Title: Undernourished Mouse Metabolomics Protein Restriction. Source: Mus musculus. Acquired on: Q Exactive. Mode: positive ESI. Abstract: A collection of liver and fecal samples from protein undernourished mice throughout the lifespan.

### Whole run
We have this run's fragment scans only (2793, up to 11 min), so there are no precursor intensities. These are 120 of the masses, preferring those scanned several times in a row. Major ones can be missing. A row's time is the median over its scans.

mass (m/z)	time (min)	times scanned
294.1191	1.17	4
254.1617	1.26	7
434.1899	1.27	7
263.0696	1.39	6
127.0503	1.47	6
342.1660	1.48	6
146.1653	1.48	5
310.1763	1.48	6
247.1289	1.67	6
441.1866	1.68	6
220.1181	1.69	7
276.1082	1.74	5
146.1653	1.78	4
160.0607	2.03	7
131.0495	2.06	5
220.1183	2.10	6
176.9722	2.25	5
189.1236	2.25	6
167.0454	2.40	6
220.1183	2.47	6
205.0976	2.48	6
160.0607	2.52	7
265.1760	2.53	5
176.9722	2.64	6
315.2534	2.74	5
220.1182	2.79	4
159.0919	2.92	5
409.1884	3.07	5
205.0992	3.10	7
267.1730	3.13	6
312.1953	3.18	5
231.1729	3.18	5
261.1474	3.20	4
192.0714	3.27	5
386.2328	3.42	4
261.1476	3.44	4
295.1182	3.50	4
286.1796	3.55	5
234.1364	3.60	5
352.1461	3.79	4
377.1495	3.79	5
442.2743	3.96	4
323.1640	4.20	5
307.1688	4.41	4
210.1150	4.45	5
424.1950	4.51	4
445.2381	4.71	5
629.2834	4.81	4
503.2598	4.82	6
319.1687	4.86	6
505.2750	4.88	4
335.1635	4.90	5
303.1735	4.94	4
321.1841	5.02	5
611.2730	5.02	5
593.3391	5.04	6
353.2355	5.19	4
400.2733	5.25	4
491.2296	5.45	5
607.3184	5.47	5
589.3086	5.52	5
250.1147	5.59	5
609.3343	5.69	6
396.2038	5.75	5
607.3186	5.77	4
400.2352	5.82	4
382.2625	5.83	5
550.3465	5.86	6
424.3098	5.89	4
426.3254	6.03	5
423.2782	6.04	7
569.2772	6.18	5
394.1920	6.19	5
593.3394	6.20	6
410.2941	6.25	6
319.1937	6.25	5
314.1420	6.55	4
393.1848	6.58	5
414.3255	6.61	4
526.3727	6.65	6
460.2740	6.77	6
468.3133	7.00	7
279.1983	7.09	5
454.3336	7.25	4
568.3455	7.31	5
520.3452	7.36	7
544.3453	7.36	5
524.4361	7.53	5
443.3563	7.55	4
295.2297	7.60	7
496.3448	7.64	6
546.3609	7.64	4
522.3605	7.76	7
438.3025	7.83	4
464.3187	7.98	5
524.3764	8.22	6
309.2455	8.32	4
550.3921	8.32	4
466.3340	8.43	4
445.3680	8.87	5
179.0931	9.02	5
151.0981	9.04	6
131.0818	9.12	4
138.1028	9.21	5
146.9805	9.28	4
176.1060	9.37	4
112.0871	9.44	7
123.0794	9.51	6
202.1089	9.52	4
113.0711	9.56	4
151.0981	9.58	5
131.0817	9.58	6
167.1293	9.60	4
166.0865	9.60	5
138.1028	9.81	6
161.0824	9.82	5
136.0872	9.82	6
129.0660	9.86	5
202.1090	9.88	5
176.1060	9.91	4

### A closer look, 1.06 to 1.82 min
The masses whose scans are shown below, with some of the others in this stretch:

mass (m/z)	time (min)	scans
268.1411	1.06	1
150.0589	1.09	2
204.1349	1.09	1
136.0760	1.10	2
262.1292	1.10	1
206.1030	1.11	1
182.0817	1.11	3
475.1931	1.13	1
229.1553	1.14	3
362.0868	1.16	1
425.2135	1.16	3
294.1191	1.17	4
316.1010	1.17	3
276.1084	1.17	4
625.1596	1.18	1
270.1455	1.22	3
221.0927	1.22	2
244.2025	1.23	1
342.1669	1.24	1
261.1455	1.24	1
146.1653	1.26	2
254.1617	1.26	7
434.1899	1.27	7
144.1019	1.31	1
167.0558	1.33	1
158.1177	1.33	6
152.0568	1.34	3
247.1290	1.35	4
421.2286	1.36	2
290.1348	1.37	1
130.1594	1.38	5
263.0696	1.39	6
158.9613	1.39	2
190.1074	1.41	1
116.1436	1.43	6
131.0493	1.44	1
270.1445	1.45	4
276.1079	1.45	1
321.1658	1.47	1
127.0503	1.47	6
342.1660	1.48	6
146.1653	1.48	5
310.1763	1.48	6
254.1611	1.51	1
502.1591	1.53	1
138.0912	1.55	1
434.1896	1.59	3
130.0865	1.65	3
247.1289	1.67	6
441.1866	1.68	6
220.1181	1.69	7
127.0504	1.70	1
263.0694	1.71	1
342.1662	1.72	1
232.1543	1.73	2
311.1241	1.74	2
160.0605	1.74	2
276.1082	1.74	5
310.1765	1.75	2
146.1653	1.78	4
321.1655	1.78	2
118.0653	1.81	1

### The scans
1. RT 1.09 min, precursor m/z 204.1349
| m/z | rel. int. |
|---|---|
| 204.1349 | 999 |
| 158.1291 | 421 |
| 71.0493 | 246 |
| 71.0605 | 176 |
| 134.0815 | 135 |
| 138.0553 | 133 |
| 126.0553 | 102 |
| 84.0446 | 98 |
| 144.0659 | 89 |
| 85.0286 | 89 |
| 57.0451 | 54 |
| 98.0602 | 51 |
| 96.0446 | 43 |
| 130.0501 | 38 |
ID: C8H18N3O3+; most likely C8H17N3O3 as [M+H]+. No structure assigned. Likely class: Hydroxy acids and derivatives.
Annotated peaks: 204.1349 = C8H18N3O3+ precursor; 158.1291 = C7H16N3O+ (loss of CH2O2); 144.0659 = C6H10NO3+ (loss of C2H8N2); 134.0815 = C5H12NO3+ (loss of C3H6N2); 130.0501 = C5H8NO3+ (loss of C3H10N2); 126.0553 = C6H8NO2+; 98.0602 = C5H8NO+ (loss of C3H10N2O2); 96.0446 = C5H6NO+; 85.0286 = C4H5O2+ (loss of C4H13N3O); 84.0446 = C4H6NO+ (loss of C4H12N2O2); 71.0605 = C3H7N2+ (loss of C5H11NO3); 71.0493 = C4H7O+ (loss of C4H11N3O2); 57.0451 = C2H5N2+ (loss of C6H13NO3)
Candidates for C8H17N3O3 [M+H]+, with the chance of each: 19% CN=C(NC)NCCCC(O)C(=O)O (in silico); 81% not listed

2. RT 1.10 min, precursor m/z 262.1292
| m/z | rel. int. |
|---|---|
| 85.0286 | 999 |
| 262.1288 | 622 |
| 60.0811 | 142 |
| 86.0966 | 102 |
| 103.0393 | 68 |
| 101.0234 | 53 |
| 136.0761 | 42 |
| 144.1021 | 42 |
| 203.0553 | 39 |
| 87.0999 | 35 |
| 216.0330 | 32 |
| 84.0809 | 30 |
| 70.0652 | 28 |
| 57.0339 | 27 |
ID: [M+H]+ of CAR 4:1;O2, C11H19NO6 (rule-based lipid annotation). The places of the oxygens and of any double bond are not determined.
Annotated peaks: 262.1288 = C11H20NO6+ precursor; 144.1021 = C7H14NO2+ (loss of C4H6O4); 136.0761 = C8H10NO+; 103.0393 = C4H7O3+ (loss of C7H13NO3); 101.0234 = C4H5O3+ (loss of C7H15NO3); 86.0966 = C5H12N+ (loss of C6H8O6); 85.0286 = C4H5O2+ (loss of C7H15NO4); 60.0811 = C3H10N+

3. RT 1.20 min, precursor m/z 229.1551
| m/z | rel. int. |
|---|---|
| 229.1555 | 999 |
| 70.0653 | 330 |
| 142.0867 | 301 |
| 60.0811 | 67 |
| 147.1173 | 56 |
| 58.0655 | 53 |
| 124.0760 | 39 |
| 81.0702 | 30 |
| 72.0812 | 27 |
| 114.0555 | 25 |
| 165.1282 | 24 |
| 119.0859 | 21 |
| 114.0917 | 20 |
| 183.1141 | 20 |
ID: Composition C11H21N2O3+; not identified further. Likely class: Carboxylic acids and derivatives.
Annotated peaks: 229.1555 = C11H21N2O3+ precursor; 183.1141 = C9H15N2O2+ (loss of C2H6O); 142.0867 = C7H12NO2+ (loss of C4H9NO); 124.0760 = C7H10NO+ (loss of C4H11NO2); 119.0859 = C9H11+; 114.0917 = C6H12NO+ (loss of C5H9NO2); 114.0555 = C5H8NO2+ (loss of C6H13NO); 81.0702 = C6H9+ (loss of C5H12N2O3); 72.0812 = C4H10N+ (loss of C7H11NO3); 70.0653 = C4H8N+ (loss of C7H13NO3); 60.0811 = C3H10N+ (loss of C8H11NO3); 58.0655 = C3H8N+ (loss of C8H13NO3)

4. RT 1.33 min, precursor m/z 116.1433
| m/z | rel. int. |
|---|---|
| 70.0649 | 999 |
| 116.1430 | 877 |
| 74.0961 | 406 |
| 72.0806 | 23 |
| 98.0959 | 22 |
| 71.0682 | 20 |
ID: Best ion formula, uncertain: C7H18N+.

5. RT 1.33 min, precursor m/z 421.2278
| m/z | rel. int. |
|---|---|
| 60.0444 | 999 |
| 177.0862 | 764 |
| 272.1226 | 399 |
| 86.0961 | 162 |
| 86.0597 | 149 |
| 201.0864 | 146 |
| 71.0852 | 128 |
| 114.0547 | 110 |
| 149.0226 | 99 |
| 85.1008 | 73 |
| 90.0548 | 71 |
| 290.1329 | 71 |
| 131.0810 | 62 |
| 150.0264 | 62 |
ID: Fragments with one fitting formula: 90.0548 C3H8NO2+, 86.0961 C5H12N+, 86.0597 C4H8NO+, 85.1008 C6H13+, 71.0852 C5H11+, 60.0444 C2H6NO+. Often a marker: 86.0961 (leucine or isoleucine immonium); isomers are possible.

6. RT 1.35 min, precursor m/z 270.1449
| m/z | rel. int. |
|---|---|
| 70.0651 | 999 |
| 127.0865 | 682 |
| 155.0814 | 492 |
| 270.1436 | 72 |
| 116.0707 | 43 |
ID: [M+H]+ of C12H19N3O4; probably Gly-Pro-Pro, NCC(=O)N1CCCC1C(=O)N1CCCC1C(=O)O or a near isomer. Likely class: Polypeptides.
Annotated peaks: 127.0865 = C6H11N2O+ (loss of C6H9NO3); 116.0707 = C5H10NO2+ (loss of C7H10N2O2); 70.0651 = C4H8N+

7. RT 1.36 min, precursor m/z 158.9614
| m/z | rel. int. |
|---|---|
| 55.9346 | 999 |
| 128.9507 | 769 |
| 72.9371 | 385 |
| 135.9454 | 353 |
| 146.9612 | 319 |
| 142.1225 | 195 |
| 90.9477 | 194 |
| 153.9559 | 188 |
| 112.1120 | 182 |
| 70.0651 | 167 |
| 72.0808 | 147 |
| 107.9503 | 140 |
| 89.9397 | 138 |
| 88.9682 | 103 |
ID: Likely salt cluster ion.

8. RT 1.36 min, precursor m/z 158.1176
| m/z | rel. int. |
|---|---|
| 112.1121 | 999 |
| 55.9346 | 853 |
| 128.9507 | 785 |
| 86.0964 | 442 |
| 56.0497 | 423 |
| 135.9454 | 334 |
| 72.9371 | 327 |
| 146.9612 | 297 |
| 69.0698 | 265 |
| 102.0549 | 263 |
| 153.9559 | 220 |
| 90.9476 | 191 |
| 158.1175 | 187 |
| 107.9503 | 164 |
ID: Best ion formula, uncertain: C8H16NO2+. This scan alone may not settle the call. Much of the strong signal is not assigned to this ion.

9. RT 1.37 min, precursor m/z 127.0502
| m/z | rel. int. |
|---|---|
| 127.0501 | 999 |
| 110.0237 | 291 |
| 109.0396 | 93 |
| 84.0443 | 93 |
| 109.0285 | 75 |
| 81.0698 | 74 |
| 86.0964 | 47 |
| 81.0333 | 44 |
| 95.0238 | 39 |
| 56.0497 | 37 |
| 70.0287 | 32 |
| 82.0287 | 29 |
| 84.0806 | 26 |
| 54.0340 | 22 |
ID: C5H7N2O2+; most likely C5H6N2O2 as [M+H]+. No structure assigned. This scan alone may not settle the call.
Annotated peaks: 127.0501 = C5H7N2O2+ precursor; 110.0237 = C5H4NO2+ (loss of NH3); 109.0396 = C5H5N2O+ (loss of H2O); 95.0238 = C4H3N2O+ (loss of CH4O); 84.0443 = C4H6NO+ (loss of HNCO); 82.0287 = C4H4NO+ (loss of CH3NO); 70.0287 = C3H4NO+ (loss of C2H3NO); 56.0497 = C3H6N+ (loss of C2HNO2); 54.0340 = C3H4N+ (loss of C2H3NO2)
Candidates for C5H6N2O2 [M+H]+, with the chance of each: 39% Thymine, Cc1cnc(O)nc1O; 61% not listed

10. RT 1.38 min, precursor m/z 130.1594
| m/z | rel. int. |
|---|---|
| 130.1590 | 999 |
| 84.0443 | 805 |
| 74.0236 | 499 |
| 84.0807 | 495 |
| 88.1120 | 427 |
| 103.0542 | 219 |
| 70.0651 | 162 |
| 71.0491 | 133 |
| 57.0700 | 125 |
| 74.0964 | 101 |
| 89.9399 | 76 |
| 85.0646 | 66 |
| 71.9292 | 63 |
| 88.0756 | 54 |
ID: Best ion formula, uncertain: C8H20N+. Much of the strong signal is not assigned to this ion.

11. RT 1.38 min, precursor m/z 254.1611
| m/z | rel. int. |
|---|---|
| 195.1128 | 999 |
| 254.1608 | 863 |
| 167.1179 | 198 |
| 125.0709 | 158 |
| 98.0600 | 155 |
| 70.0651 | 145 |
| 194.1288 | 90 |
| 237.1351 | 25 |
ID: Ranked ion formulas (unconfirmed): C10H24NO6+, score 0.28. Fragments with one fitting formula: 70.0651 C4H8N+.

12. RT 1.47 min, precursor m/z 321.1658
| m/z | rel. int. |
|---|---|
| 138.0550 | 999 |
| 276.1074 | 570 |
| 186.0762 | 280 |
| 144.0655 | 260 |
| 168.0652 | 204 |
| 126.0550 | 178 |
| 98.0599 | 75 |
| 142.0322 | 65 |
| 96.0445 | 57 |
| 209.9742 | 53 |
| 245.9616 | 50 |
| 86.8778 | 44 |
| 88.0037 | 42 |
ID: Composition C13H25N2O7+; not identified further. Likely class: Organooxygen compounds.
Annotated peaks: 186.0762 = C8H12NO4+ (loss of C5H13NO3); 144.0655 = C6H10NO3+ (loss of C7H15NO4); 138.0550 = C7H8NO2+; 126.0550 = C6H8NO2+ (loss of C7H17NO5); 98.0599 = C5H8NO+; 96.0445 = C5H6NO+; 88.0037 = C2H2NO3+

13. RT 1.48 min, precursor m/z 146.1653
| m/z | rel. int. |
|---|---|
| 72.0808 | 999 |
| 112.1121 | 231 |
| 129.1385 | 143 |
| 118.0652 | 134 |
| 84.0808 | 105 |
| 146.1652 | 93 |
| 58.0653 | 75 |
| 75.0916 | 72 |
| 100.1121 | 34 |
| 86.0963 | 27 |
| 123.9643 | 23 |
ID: [M+H]+, C7H19N3, NCCCCNCCCN, spermidine [level 2]. Compound class: Organonitrogen compounds.
Annotated peaks: 146.1652 = C7H20N3+ precursor; 129.1385 = C7H17N2+ (loss of NH3); 75.0916 = C3H11N2+ (loss of C4H9N); 72.0808 = C4H10N+ from *CCCCN; 58.0653 = C3H8N+ (loss of C4H12N2)

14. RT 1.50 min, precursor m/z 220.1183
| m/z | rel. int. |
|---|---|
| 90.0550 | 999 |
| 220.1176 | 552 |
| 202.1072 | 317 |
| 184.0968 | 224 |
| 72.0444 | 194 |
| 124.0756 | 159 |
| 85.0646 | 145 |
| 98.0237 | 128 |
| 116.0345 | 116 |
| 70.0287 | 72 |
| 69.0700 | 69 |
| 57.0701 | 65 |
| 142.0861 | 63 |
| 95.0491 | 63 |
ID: pantothenic acid, C9H17NO5, [M+H]+, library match (level 2). SMILES CC(C)(CO)C(O)C(=O)NCCC(=O)O. (Organic oxygen compounds > Organooxygen compounds).
Annotated peaks: 220.1176 = C9H18NO5+ precursor; 184.0968 = C9H14NO3+ (loss of 2 H2O); 142.0861 = C7H12NO2+ (loss of C2H6O3); 124.0756 = C7H10NO+; 116.0345 = C4H6NO3+ from *C(=O)NCCC(=O)O; 98.0237 = C4H4NO2+; 95.0491 = C6H7O+; 90.0550 = C3H8NO2+ (loss of C6H10O3); 85.0646 = C5H9O+ (loss of C4H9NO4); 72.0444 = C3H6NO+ (loss of C6H12O4); 70.0287 = C3H4NO+ (loss of C6H14O4); 69.0700 = C5H9+ (loss of C4H9NO5); 57.0701 = C4H9+ (loss of C5H9NO5)

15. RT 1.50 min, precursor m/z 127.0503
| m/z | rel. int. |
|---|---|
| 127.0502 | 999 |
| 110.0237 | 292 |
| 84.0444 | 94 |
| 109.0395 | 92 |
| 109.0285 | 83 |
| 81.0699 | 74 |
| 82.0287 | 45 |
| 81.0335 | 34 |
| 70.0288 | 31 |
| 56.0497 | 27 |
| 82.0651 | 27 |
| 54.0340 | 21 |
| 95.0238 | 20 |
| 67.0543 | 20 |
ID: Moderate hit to Thymine, Cc1cnc(O)nc1O; C5H6N2O2 as [M+H]+. The formula is firmer than the structure. Belongs to Organoheterocyclic compounds > Diazines.
Annotated peaks: 127.0502 = C5H7N2O2+ precursor; 110.0237 = C5H4NO2+ (loss of NH3); 109.0395 = C5H5N2O+ (loss of H2O); 84.0444 = C4H6NO+ (loss of HNCO); 82.0287 = C4H4NO+ (loss of CH3NO); 56.0497 = C3H6N+ (loss of C2HNO2); 54.0340 = C3H4N+ (loss of C2H3NO2)

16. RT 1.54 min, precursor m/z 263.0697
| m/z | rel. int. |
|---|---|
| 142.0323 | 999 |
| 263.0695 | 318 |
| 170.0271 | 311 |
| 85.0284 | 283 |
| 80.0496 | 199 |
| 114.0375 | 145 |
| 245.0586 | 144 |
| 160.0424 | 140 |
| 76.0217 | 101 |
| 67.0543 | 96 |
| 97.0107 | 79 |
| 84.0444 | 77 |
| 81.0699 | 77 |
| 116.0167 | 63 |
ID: Composition C9H15N2O5S+; not identified further. Likely class: Carboxylic acids and derivatives.
Annotated peaks: 263.0695 = C9H15N2O5S+ precursor; 170.0271 = C7H8NO2S+ (loss of C2H7NO3); 142.0323 = C6H8NOS+ (loss of C3H7NO4); 116.0167 = C4H6NOS+ (loss of C5H9NO4); 114.0375 = C5H8NS+ (loss of C4H7NO5); 97.0107 = C5H5S+ (loss of C4H10N2O5); 85.0284 = C4H5O2+ (loss of C5H10N2O3S); 84.0444 = C4H6NO+ (loss of C5H9NO4S); 81.0699 = C6H9+ (loss of C3H6N2O5S); 80.0496 = C5H6N+ (loss of C4H9NO5S); 76.0217 = C2H6NS+ (loss of C7H9NO5); 67.0543 = C5H7+ (loss of C4H8N2O5S)
Candidates for C9H16N2O6S [M+H-H2O]+, with the chance of each: 16% O=C(O)CCC(O)NC(CS)C(=O)NCC(=O)O (in silico); 84% not listed

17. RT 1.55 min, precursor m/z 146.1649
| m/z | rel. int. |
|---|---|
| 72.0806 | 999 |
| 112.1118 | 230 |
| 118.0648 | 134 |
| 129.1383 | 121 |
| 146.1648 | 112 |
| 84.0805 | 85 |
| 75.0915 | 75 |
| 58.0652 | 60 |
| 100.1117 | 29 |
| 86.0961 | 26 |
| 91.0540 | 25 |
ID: spermidine, NCCCCNCCCN; C7H19N3, [M+H]+. No standard was run. Likely class: Organonitrogen compounds.
Annotated peaks: 146.1648 = C7H20N3+ precursor; 129.1383 = C7H17N2+ (loss of NH3); 75.0915 = C3H11N2+ (loss of C4H9N); 72.0806 = C4H10N+ from *CCCCN; 58.0652 = C3H8N+ (loss of C4H12N2)
Candidates for C7H19N3 [M+H]+, with the chance of each: 93% spermidine, NCCCCNCCCN; 7% not listed

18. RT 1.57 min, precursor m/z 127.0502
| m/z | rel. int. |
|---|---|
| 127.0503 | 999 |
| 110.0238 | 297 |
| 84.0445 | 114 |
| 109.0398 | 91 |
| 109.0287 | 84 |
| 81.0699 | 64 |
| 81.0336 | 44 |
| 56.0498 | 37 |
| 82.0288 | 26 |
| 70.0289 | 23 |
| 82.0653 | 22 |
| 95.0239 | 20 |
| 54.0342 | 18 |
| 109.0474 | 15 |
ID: C5H6N2O2, [M+H]+: Thymine or an isomer (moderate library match). Cc1cnc(O)nc1O. (Diazines).
Annotated peaks: 127.0503 = C5H7N2O2+ precursor; 110.0238 = C5H4NO2+ (loss of NH3); 109.0398 = C5H5N2O+ (loss of H2O); 84.0445 = C4H6NO+ (loss of HNCO); 82.0288 = C4H4NO+ (loss of CH3NO); 56.0498 = C3H6N+ (loss of C2HNO2); 54.0342 = C3H4N+ (loss of C2H3NO2)

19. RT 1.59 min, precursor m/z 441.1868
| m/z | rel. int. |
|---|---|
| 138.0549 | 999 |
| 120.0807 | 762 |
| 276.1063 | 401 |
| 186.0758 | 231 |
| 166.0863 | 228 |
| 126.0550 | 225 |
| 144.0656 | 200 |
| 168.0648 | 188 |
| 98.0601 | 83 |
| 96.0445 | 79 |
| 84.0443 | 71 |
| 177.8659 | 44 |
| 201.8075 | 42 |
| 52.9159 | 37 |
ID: C20H29N2O9+; most likely C20H28N2O9 as [M+H]+. No structure assigned.
Annotated peaks: 276.1063 = C18H14NO2+; 166.0863 = C9H12NO2+; 144.0656 = C6H10NO3+; 138.0549 = C7H8NO2+; 126.0550 = C6H8NO2+; 120.0807 = C8H10N+; 98.0601 = C5H8NO+; 96.0445 = C5H6NO+; 84.0443 = C4H6NO+

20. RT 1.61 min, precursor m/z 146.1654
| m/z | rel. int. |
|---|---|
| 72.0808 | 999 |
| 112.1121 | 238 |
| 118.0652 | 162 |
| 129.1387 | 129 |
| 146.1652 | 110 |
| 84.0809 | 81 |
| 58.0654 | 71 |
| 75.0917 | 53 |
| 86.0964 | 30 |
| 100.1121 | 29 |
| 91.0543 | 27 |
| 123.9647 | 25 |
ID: Putatively spermidine (C7H19N3, [M+H]+): NCCCCNCCCN. Compound class: Organic nitrogen compounds > Organonitrogen compounds.
Annotated peaks: 146.1652 = C7H20N3+ precursor; 129.1387 = C7H17N2+ (loss of NH3); 75.0917 = C3H11N2+ (loss of C4H9N); 72.0808 = C4H10N+ from *CCCCN; 58.0654 = C3H8N+ (loss of C4H12N2)

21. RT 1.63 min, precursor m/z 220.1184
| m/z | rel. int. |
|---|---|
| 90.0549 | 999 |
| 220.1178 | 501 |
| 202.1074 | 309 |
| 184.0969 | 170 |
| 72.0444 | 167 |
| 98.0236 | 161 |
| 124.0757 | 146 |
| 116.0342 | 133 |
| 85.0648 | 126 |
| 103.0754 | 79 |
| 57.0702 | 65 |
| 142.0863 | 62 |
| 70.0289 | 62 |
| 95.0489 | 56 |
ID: [M+H]+ of pantothenic acid (C9H17NO5); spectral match. OC(C(=O)NCCC(=O)O)C(C)(C)CO. Compound class: Organooxygen compounds.
Annotated peaks: 220.1178 = C9H18NO5+ precursor; 202.1074 = C9H16NO4+ (loss of H2O); 184.0969 = C9H14NO3+ (loss of 2 H2O); 142.0863 = C7H12NO2+ (loss of C2H6O3); 124.0757 = C7H10NO+; 116.0342 = C4H6NO3+ from *C(=O)NCCC(=O)O; 103.0754 = C5H11O2+ from *C(O)C(C)(C)CO; 98.0236 = C4H4NO2+; 95.0489 = C6H7O+; 90.0549 = C3H8NO2+ (loss of C6H10O3); 85.0648 = C5H9O+ (loss of C4H9NO4); 72.0444 = C3H6NO+ (loss of C6H12O4); 70.0289 = C3H4NO+ (loss of C6H14O4); 57.0702 = C4H9+ (loss of C5H9NO5)

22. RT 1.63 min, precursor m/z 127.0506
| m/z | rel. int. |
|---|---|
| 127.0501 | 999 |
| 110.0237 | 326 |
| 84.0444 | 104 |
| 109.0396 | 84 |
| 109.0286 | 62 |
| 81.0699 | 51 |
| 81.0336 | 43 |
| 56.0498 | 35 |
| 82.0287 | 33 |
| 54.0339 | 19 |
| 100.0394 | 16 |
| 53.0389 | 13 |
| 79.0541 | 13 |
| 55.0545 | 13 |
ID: Tentative: Thymine (C5H6N2O2, [M+H]+), c1(O)nc(O)ncc1C, or a close isomer. Class: Organoheterocyclic compounds / Diazines.
Annotated peaks: 127.0501 = C5H7N2O2+ precursor; 110.0237 = C5H4NO2+ (loss of NH3); 109.0396 = C5H5N2O+ (loss of H2O); 84.0444 = C4H6NO+ (loss of HNCO); 82.0287 = C4H4NO+ (loss of CH3NO); 56.0498 = C3H6N+ (loss of C2HNO2); 54.0339 = C3H4N+ (loss of C2H3NO2)

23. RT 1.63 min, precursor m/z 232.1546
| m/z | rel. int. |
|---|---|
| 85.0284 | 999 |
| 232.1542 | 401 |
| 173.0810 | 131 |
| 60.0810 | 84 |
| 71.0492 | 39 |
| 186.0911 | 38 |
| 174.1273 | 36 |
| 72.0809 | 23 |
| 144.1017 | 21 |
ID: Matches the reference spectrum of CAR 4:0: C11H22NO4, ion [M]+. Compound class: acylcarnitine.
Annotated peaks: 232.1542 = C11H22NO4+ precursor; 173.0810 = C8H13O4+ (loss of C3H9N); 85.0284 = C4H5O2+ (loss of C7H17NO2); 71.0492 = C4H7O+ (loss of C7H15NO3); 60.0810 = C3H10N+ (loss of C8H12O4)

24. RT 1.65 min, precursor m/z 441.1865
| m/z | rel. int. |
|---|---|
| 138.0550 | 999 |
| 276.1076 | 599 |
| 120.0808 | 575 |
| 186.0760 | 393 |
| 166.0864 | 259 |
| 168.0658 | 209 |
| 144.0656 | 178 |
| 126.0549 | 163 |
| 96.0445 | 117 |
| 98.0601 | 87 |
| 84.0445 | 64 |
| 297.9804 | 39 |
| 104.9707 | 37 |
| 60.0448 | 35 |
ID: C20H29N2O9+; most likely C20H28N2O9 as [M+H]+. No structure assigned.
Annotated peaks: 168.0658 = C8H10NO3+; 166.0864 = C9H12NO2+; 144.0656 = C6H10NO3+; 138.0550 = C7H8NO2+; 126.0549 = C6H8NO2+; 120.0808 = C8H10N+; 98.0601 = C5H8NO+; 96.0445 = C5H6NO+; 84.0445 = C4H6NO+

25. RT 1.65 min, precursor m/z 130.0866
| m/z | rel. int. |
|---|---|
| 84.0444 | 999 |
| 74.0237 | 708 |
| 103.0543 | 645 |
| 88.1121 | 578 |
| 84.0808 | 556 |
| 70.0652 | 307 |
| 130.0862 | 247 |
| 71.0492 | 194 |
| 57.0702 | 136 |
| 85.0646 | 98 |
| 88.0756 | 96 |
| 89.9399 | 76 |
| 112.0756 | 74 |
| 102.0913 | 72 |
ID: Composition C6H12NO2+; not identified further. Likely class: Carboxylic acids and derivatives.
Annotated peaks: 130.0862 = C6H12NO2+ precursor; 112.0756 = C6H10NO+ (loss of H2O); 102.0913 = C5H12NO+ (loss of CO); 88.0756 = C4H10NO+ (loss of C2H2O); 85.0646 = C5H9O+ (loss of CH3NO); 84.0808 = C5H10N+ (loss of CH2O2); 84.0444 = C4H6NO+ (loss of C2H6O); 74.0237 = C2H4NO2+ (loss of C4H8); 71.0492 = C4H7O+ (loss of C2H5NO); 70.0652 = C4H8N+ (loss of C2H4O2); 57.0702 = C4H9+ (loss of C2H3NO2)
Candidates for C6H13NO3 [M+H-H2O]+, with the chance of each: 10% Hydroxyisoleucine, CC(O)C(C)C(N)C(=O)O; 5% 2-amino-4-hydroxyhexanoic acid, CCC(O)CC(N)C(=O)O; 85% not listed

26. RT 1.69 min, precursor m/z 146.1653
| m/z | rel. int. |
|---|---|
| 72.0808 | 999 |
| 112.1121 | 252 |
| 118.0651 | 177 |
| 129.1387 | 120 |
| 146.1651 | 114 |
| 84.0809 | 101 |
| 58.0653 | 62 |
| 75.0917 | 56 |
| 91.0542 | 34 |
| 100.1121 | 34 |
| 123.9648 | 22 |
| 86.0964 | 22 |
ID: Level 2: spermidine | C7H19N3 | [M+H]+ | NCCCCNCCCN. (Organonitrogen compounds).
Annotated peaks: 146.1651 = C7H20N3+ precursor; 129.1387 = C7H17N2+ (loss of NH3); 75.0917 = C3H11N2+ (loss of C4H9N); 72.0808 = C4H10N+ from *CCCCN; 58.0653 = C3H8N+ (loss of C4H12N2)

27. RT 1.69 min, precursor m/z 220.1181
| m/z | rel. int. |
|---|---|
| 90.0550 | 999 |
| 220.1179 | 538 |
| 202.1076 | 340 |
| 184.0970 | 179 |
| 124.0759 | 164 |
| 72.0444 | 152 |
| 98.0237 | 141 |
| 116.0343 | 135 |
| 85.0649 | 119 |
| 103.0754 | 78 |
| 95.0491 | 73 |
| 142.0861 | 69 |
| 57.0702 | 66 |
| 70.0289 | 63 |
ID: C9H17NO5, seen as [M+H]+. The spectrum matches pantothenic acid, CC(C)(CO)C(O)C(=O)NCCC(=O)O (MSI level 2). (Organic oxygen compounds > Organooxygen compounds).
Annotated peaks: 220.1179 = C9H18NO5+ precursor; 202.1076 = C9H16NO4+ (loss of H2O); 184.0970 = C9H14NO3+ (loss of 2 H2O); 142.0861 = C7H12NO2+ (loss of C2H6O3); 124.0759 = C7H10NO+; 116.0343 = C4H6NO3+ from *C(=O)NCCC(=O)O; 103.0754 = C5H11O2+ from *C(O)C(C)(C)CO; 98.0237 = C4H4NO2+; 95.0491 = C6H7O+; 90.0550 = C3H8NO2+ (loss of C6H10O3); 85.0649 = C5H9O+ (loss of C4H9NO4); 72.0444 = C3H6NO+ (loss of C6H12O4); 70.0289 = C3H4NO+ (loss of C6H14O4); 57.0702 = C4H9+ (loss of C5H9NO5)

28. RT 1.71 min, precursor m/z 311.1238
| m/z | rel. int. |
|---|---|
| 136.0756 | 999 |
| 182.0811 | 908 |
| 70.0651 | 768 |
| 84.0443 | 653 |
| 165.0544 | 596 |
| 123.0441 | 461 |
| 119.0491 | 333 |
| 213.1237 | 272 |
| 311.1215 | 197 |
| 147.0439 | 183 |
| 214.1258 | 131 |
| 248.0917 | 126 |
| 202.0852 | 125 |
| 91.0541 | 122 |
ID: Level 3: C14H18N2O6 | [M+H]+ | Glutamyltyrosine or isomer | NC(CCC(=O)NC(Cc1ccc(O)cc1)C(=O)O)C(=O)O. Compound class: Carboxylic acids and derivatives.
Annotated peaks: 248.0917 = C13H14NO4+ (loss of CH5NO2); 182.0811 = C9H12NO3+ (loss of C5H7NO3); 147.0439 = C9H7O2+ (loss of C5H12N2O4); 136.0756 = C8H10NO+ (loss of C6H9NO5); 123.0441 = C7H7O2+ (loss of C7H12N2O4); 119.0491 = C8H7O+ (loss of C6H12N2O5); 91.0541 = C7H7+; 84.0443 = C4H6NO+

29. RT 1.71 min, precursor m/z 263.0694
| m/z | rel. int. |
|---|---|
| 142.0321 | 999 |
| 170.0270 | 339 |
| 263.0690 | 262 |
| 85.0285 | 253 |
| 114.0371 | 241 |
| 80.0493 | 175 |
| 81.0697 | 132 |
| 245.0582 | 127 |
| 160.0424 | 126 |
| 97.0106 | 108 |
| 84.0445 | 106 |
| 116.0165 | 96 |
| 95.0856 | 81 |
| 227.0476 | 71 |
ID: Composition C9H15N2O5S+; not identified further. Likely class: Carboxylic acids and derivatives.
Annotated peaks: 263.0690 = C9H15N2O5S+ precursor; 142.0321 = C6H8NOS+ (loss of C3H7NO4); 116.0165 = C4H6NOS+ (loss of C5H9NO4); 114.0371 = C5H8NS+ (loss of C4H7NO5); 97.0106 = C5H5S+ (loss of C4H10N2O5); 95.0856 = C7H11+ (loss of C2H4N2O5S); 85.0285 = C4H5O2+ (loss of C5H10N2O3S); 84.0445 = C4H6NO+ (loss of C5H9NO4S); 81.0697 = C6H9+ (loss of C3H6N2O5S); 80.0493 = C5H6N+ (loss of C4H9NO5S)
Candidates for C9H16N2O6S [M+H-H2O]+, with the chance of each: 16% O=C(O)CCC(O)NC(CS)C(=O)NCC(=O)O (in silico); 84% not listed

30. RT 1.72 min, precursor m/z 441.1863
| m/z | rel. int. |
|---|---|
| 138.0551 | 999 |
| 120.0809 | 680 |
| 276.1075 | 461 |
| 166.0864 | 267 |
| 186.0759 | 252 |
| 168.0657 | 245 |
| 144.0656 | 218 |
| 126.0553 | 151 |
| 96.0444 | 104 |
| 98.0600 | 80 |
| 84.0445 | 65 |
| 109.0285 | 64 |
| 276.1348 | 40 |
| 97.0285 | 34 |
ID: C20H29N2O9+; most likely C20H28N2O9 as [M+H]+. No structure assigned.
Annotated peaks: 168.0657 = C8H10NO3+; 166.0864 = C9H12NO2+; 144.0656 = C6H10NO3+; 138.0551 = C7H8NO2+; 126.0553 = C6H8NO2+; 120.0809 = C8H10N+; 109.0285 = C6H5O2+; 98.0600 = C5H8NO+; 96.0444 = C5H6NO+; 84.0445 = C4H6NO+

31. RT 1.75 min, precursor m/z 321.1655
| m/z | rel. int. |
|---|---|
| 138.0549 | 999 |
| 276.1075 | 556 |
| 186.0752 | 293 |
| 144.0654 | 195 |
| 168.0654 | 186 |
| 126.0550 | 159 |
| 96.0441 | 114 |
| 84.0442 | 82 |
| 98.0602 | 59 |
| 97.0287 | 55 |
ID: Composition C13H25N2O7+; not identified further. Likely class: Organooxygen compounds.
Annotated peaks: 144.0654 = C6H10NO3+ (loss of C7H15NO4); 138.0549 = C7H8NO2+; 126.0550 = C6H8NO2+ (loss of C7H17NO5); 98.0602 = C5H8NO+; 97.0287 = C5H5O2+; 96.0441 = C5H6NO+; 84.0442 = C4H6NO+

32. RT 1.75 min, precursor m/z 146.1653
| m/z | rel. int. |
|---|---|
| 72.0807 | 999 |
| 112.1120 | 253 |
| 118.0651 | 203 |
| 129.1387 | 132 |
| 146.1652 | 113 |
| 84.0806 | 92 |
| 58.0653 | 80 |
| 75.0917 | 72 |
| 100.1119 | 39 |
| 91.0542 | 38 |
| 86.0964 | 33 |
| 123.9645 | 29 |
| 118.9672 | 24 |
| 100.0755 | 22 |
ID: Neutral formula C7H19N3 ([M+H]+); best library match spermidine, SMILES NCCCCNCCCN. Compound class: Organonitrogen compounds.
Annotated peaks: 146.1652 = C7H20N3+ precursor; 129.1387 = C7H17N2+ (loss of NH3); 75.0917 = C3H11N2+ (loss of C4H9N); 72.0807 = C4H10N+ from *CCCCN; 58.0653 = C3H8N+ (loss of C4H12N2)

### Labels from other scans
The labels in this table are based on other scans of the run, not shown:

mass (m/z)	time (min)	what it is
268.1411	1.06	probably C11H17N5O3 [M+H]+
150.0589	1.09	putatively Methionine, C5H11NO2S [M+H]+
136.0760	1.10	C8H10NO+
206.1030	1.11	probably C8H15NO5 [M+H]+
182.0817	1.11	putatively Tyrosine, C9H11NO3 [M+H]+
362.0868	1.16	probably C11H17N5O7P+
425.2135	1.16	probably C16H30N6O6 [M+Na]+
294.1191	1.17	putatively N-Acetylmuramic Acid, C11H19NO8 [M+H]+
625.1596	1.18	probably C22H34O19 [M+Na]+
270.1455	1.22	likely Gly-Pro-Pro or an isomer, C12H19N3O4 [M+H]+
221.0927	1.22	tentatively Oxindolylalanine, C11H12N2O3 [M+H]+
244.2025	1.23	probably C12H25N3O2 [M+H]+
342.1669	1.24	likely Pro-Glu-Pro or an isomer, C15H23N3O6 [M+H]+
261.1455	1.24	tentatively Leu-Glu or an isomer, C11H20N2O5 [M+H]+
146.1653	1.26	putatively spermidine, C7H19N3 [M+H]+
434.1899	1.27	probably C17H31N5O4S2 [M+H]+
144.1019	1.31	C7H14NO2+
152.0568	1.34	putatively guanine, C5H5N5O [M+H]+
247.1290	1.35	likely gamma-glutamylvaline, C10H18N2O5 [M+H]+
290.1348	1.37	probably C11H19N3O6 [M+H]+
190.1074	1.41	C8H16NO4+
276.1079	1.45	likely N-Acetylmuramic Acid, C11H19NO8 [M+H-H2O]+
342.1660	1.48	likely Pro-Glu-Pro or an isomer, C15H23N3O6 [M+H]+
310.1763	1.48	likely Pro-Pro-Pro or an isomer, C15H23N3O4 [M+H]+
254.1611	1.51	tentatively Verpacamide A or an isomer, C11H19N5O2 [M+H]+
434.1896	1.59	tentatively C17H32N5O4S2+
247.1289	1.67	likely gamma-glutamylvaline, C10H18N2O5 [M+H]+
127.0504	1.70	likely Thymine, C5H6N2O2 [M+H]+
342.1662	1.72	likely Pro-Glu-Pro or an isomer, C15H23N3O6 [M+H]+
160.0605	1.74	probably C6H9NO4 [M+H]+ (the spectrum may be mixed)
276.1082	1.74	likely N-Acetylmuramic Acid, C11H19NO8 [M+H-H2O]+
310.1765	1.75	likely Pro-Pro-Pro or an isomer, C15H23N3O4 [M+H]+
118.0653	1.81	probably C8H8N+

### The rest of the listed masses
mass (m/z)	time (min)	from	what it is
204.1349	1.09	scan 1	probably C8H17N3O3 [M+H]+
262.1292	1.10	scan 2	CAR 4:1;O2, C11H19NO6 [M+H]+
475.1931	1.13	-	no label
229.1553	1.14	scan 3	C11H21N2O3+
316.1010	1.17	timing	probably [M+Na]+ of the molecule that gives 294.1191 (putatively N-Acetylmuramic Acid)
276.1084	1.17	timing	probably [M+H-H2O]+ of the molecule that gives 294.1191 (putatively N-Acetylmuramic Acid)
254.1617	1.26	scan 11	no label
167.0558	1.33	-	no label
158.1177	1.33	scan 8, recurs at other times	tentatively C8H16NO2+ (the spectrum may be mixed) (perhaps background, or a peak's tail)
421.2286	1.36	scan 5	no label
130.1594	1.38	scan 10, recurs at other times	tentatively C8H20N+ (the spectrum may be mixed) (perhaps background, or a peak's tail)
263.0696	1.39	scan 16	C9H15N2O5S+
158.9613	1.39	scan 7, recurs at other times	probably a salt cluster ion (perhaps background, or a peak's tail)
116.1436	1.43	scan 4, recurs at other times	tentatively C7H18N+ (perhaps background, or a peak's tail)
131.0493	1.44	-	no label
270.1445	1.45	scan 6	likely Gly-Pro-Pro or an isomer, C12H19N3O4 [M+H]+
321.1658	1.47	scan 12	C13H25N2O7+
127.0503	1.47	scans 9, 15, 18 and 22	tentatively Thymine or an isomer, C5H6N2O2 [M+H]+
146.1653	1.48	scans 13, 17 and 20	putatively spermidine, C7H19N3 [M+H]+
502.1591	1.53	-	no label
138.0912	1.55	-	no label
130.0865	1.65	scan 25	C6H12NO2+
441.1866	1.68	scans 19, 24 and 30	probably C20H28N2O9 [M+H]+
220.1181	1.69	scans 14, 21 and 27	putatively pantothenic acid, C9H17NO5 [M+H]+
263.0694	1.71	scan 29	C9H15N2O5S+
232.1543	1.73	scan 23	putatively CAR 4:0, C11H22NO4 [M]+
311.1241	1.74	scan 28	tentatively Glutamyltyrosine or an isomer, C14H18N2O6 [M+H]+
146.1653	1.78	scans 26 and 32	putatively spermidine, C7H19N3 [M+H]+
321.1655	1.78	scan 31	C13H25N2O7+

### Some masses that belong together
- At 1.17 min, 3 masses probably come from one molecule, putatively N-Acetylmuramic Acid (C11H19NO8): 294.1191 [M+H]+, 316.1010 [M+Na]+ and 276.1084 [M+H-H2O]+.